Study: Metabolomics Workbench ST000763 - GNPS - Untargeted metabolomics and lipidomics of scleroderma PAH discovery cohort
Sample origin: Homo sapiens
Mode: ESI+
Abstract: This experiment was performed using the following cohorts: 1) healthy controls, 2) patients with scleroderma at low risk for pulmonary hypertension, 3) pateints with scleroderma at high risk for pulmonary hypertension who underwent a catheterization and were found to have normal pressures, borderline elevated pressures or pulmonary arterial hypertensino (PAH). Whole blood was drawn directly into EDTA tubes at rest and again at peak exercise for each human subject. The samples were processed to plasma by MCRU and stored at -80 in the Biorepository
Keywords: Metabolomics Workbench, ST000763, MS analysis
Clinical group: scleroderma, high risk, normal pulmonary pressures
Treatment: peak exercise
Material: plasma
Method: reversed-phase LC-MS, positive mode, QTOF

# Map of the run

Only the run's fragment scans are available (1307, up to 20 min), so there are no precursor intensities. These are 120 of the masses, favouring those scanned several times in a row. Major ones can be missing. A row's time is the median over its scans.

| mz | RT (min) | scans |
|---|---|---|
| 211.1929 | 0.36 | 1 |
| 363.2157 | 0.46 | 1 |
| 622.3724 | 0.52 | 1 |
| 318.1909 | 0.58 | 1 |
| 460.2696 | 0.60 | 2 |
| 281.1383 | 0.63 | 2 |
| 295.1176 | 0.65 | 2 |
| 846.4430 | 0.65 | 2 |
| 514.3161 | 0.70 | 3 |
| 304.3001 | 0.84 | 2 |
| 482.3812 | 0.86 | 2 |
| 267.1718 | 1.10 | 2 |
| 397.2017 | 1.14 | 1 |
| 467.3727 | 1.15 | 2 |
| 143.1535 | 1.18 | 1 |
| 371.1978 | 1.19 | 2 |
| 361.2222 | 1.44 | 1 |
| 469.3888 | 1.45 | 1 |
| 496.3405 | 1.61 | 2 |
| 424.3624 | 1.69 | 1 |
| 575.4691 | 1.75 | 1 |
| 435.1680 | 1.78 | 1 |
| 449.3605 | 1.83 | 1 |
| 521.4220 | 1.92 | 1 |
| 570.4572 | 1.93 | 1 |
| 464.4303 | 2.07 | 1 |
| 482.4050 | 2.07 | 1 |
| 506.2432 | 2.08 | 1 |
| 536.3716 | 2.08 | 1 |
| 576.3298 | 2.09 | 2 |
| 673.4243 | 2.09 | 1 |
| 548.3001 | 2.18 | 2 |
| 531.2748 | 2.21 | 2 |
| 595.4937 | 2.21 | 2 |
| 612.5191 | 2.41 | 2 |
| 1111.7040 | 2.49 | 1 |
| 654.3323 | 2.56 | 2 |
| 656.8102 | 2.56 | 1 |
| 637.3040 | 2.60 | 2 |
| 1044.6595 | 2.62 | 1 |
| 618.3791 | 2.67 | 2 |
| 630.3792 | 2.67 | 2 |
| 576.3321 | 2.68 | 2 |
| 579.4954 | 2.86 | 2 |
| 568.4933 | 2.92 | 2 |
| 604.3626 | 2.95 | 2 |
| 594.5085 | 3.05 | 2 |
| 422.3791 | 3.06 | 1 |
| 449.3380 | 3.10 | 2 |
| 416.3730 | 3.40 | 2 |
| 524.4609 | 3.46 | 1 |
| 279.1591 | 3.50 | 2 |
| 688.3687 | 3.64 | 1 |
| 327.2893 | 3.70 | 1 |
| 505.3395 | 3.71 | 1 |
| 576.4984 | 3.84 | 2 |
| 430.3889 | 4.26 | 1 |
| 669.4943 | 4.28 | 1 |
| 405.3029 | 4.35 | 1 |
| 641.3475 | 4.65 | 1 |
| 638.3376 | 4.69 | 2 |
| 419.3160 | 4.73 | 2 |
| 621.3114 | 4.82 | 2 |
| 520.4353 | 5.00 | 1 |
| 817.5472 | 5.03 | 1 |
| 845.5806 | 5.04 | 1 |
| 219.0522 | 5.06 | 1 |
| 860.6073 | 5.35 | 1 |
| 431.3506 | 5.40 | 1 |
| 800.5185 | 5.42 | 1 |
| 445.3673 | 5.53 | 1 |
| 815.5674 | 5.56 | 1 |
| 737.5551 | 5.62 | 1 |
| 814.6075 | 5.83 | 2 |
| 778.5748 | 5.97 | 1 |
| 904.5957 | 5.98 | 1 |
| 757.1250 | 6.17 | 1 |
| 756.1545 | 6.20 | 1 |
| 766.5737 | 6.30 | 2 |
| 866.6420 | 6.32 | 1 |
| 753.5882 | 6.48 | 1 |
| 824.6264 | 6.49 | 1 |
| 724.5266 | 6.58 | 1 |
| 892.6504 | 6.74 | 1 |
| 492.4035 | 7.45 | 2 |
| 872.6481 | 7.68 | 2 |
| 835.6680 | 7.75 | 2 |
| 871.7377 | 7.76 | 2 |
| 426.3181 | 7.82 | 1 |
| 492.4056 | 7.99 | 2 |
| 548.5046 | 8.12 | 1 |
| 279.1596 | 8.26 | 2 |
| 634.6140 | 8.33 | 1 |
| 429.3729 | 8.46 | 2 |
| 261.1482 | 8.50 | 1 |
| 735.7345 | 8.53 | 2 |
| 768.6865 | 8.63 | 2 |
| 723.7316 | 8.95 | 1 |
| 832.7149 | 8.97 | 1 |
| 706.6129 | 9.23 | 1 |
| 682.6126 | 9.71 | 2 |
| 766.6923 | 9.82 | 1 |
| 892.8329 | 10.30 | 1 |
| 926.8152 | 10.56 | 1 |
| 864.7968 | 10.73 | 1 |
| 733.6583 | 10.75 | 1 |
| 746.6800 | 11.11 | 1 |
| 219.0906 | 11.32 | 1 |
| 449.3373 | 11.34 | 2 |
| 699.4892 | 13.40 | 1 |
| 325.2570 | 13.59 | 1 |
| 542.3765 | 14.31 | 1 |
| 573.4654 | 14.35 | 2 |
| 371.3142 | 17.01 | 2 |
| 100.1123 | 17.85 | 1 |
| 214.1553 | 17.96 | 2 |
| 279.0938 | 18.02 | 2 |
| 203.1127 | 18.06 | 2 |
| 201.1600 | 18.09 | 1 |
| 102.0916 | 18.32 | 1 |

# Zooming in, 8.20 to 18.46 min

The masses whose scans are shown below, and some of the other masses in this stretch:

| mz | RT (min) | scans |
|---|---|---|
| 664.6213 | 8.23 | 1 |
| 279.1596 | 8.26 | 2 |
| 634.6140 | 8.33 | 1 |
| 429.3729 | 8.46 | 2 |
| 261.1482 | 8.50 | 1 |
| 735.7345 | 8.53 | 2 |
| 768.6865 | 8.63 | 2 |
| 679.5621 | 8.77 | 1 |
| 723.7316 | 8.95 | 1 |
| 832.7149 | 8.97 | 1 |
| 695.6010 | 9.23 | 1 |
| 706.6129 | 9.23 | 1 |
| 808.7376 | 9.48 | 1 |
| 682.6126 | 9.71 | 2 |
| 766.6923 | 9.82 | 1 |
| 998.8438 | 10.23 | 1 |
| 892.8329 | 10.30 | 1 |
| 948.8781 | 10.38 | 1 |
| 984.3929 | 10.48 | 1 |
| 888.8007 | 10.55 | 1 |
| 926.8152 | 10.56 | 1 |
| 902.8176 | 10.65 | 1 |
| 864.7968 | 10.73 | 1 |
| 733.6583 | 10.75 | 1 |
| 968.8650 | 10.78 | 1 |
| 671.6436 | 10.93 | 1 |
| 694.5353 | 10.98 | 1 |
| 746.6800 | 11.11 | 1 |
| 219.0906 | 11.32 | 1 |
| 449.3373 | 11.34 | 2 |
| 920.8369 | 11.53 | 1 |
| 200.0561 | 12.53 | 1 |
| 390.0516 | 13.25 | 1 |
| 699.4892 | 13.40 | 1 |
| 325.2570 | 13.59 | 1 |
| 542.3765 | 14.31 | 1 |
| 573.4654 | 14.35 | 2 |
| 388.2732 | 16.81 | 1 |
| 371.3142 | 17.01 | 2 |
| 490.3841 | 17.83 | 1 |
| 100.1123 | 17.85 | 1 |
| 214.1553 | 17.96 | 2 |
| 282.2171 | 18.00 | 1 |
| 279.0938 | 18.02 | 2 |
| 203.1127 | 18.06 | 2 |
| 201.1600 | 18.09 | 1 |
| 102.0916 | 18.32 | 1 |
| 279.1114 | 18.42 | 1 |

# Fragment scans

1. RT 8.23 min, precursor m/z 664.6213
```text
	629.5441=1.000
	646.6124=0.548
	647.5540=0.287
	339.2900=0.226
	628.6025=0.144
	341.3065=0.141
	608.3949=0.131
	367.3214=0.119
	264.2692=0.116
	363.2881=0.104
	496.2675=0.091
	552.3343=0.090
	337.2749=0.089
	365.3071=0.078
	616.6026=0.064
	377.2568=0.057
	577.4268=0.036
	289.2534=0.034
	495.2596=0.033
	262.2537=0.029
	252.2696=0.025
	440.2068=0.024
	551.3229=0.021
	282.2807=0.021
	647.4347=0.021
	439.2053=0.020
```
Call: Tentative composition C42H82NO4+.

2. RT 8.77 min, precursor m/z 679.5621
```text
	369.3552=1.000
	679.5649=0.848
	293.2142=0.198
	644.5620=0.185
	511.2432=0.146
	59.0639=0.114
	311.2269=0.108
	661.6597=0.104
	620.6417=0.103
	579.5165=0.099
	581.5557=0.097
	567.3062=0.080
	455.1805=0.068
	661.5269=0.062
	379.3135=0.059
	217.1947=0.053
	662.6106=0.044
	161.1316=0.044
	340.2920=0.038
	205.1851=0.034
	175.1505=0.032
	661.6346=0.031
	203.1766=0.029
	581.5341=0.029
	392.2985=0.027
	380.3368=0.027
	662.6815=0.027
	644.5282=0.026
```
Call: Tentative composition C45H75O4+. This scan alone may not settle the call.

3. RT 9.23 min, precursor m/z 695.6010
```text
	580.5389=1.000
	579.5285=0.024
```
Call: Likely inorganic or metal-containing ion. This scan alone may not settle the call. (p = 0.78)

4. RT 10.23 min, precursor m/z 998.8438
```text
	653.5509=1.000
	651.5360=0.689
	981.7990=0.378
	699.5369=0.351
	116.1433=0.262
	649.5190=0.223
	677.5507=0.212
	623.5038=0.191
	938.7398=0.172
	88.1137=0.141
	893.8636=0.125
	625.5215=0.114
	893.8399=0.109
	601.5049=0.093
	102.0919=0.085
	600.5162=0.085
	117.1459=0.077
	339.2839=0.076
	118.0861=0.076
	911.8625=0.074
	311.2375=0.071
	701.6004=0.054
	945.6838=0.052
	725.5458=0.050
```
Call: Fragments with one fitting formula: 118.0861 C5H12NO2+, 116.1433 C7H18N+, 102.0919 C5H12NO+. Formula: undetermined. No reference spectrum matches.

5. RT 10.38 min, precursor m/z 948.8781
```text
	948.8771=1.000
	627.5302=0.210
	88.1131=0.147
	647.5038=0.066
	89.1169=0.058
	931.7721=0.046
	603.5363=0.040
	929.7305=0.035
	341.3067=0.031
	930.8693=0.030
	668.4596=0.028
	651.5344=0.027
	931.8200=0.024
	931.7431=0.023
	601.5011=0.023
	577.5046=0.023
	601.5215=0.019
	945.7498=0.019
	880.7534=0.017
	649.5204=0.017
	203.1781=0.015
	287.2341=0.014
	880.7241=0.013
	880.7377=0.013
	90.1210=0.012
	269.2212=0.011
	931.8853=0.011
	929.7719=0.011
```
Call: Neutral losses: H2O to 930.8693. Fragments with one fitting formula: 88.1131 C5H14N+. Formula: undetermined. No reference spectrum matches.

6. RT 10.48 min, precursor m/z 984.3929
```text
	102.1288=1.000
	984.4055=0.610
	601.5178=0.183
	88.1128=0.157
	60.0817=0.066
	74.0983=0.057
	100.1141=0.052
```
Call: Fragments with one fitting formula: 88.1128 C5H14N+, 60.0817 C3H10N+. Formula: undetermined. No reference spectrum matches.

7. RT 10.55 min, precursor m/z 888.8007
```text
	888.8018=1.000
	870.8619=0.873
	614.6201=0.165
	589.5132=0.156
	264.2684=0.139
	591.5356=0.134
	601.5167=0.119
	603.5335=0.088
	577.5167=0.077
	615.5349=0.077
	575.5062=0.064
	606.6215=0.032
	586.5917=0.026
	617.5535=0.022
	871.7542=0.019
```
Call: Composition C56H106NO6+; not identified further.

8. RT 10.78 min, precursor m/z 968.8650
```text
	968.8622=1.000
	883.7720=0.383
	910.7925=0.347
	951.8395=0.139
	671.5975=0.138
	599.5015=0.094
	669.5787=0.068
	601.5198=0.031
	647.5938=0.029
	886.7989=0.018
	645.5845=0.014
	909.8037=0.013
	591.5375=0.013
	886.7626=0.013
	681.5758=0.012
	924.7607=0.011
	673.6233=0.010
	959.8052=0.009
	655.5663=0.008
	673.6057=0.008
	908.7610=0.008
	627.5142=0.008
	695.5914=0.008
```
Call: Composition C62H114NO6+; not identified further. (p = 0.95).
Peaks: 968.8622 precursor; 951.8395 C62H111O6+ loss of NH3; 910.7925 C58H104NO6+ loss of C4H10; 671.5975 C44H79O4+; 601.5198 C39H69O4+; 599.5015 C39H67O4+

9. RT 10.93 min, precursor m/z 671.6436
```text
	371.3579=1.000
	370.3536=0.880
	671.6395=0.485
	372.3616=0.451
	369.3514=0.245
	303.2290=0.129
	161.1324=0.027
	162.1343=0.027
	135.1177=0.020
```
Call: Tentative composition C44H83N2O2+. This ion alone may not settle the call.

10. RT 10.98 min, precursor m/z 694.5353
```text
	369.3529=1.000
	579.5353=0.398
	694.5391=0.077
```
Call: Probably PA 34:0, C37H73O8P, as [M+NH4]+. This ion alone may not settle the call. (p = 0.71).
Peaks: 694.5391 precursor; 369.3529 C27H45+

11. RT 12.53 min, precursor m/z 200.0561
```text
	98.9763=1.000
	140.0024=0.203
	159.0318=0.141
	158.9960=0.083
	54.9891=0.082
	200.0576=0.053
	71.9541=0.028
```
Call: Likely calcium adduct ion: CaC5H15NO3Na+. (p = 0.61)

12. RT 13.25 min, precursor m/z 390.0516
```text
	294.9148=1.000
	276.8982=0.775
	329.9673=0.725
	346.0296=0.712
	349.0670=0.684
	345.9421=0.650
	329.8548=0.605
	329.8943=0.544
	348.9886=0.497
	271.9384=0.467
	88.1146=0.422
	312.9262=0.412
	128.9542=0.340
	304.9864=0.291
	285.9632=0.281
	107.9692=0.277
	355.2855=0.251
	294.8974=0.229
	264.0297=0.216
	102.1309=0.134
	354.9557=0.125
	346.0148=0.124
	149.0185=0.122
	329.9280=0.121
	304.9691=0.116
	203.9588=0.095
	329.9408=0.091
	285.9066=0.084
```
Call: Likely inorganic or metal-containing ion. (p = 0.65)

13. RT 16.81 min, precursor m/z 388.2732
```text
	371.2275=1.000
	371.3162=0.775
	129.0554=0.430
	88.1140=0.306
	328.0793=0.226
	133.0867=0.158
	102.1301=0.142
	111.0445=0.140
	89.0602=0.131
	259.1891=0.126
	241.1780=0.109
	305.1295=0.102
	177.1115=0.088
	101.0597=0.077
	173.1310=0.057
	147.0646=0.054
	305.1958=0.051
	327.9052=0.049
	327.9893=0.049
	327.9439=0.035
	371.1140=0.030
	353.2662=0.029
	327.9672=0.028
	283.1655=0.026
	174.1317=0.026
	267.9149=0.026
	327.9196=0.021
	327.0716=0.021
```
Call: Fragments with one fitting formula: 133.0867 C6H13O3+, 129.0554 C6H9O3+, 111.0445 C6H7O2+, 89.0602 C4H9O2+. Formula: undetermined. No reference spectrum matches.

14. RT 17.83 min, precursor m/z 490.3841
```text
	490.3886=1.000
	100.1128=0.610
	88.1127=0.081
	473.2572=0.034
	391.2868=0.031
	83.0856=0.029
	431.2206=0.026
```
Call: Fragments with one fitting formula: 100.1128 C6H14N+, 88.1127 C5H14N+. Formula: undetermined. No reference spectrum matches.

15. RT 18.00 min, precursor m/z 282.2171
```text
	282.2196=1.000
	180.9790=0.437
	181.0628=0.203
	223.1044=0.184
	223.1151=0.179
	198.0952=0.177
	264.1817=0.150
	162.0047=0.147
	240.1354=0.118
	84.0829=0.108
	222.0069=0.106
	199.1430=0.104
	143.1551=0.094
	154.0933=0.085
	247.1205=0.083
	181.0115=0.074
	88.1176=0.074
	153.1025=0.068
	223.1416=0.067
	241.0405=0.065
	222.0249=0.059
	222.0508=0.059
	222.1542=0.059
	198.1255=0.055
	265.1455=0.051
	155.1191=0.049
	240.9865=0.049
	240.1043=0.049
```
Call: Fragments with one fitting formula: 153.1025 C8H13N2O+, 143.1551 C8H19N2+. Formula: undetermined. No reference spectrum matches.

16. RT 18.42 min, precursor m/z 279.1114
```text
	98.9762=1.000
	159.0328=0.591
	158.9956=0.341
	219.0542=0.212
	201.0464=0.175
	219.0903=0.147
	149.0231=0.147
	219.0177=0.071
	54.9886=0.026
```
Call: Likely metal adduct ion. (p = 0.79)

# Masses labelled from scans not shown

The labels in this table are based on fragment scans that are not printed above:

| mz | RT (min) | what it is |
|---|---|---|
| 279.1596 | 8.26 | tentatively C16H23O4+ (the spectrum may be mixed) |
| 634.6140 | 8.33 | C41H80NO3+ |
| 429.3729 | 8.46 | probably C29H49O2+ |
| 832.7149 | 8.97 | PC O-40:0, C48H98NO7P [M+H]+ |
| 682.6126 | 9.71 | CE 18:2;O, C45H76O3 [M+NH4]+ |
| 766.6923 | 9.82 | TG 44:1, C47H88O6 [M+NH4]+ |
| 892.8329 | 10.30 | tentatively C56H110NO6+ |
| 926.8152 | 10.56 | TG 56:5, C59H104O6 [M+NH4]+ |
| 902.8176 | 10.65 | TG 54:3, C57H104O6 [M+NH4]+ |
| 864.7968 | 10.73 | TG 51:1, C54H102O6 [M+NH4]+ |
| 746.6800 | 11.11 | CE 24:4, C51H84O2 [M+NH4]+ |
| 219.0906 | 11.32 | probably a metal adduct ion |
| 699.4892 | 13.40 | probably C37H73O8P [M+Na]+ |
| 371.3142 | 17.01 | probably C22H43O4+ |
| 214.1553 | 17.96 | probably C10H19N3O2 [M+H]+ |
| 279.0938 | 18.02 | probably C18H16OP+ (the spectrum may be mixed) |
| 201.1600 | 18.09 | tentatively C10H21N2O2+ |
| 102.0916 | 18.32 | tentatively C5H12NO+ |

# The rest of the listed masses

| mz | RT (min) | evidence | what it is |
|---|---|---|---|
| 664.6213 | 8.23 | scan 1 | tentatively C42H82NO4+ |
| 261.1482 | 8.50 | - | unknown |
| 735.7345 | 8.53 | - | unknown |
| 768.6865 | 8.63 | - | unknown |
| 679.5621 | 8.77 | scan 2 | tentatively C45H75O4+ |
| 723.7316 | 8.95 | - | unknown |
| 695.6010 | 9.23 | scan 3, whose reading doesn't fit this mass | unknown |
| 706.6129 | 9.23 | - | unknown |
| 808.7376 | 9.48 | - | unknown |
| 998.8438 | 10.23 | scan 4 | unknown |
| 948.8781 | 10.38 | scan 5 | unknown |
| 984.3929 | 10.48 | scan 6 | unknown |
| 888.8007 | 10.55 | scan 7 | probably C56H106NO6+ |
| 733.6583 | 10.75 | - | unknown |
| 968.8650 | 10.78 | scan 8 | C62H114NO6+ |
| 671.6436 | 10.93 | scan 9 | tentatively C44H83N2O2+ |
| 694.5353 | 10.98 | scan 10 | likely PA 34:0, C37H73O8P [M+NH4]+ |
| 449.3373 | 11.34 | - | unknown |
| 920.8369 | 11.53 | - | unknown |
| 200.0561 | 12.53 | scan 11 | probably a calcium adduct ion |
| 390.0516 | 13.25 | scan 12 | probably an inorganic or metal-containing ion |
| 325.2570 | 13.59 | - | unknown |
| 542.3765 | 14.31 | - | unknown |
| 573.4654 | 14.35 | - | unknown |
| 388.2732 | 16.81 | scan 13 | unknown |
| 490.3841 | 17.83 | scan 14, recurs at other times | unknown (perhaps background, or a peak's tail) |
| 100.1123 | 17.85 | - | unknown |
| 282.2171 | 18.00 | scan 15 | unknown |
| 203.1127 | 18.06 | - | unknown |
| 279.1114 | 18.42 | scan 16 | probably a metal adduct ion |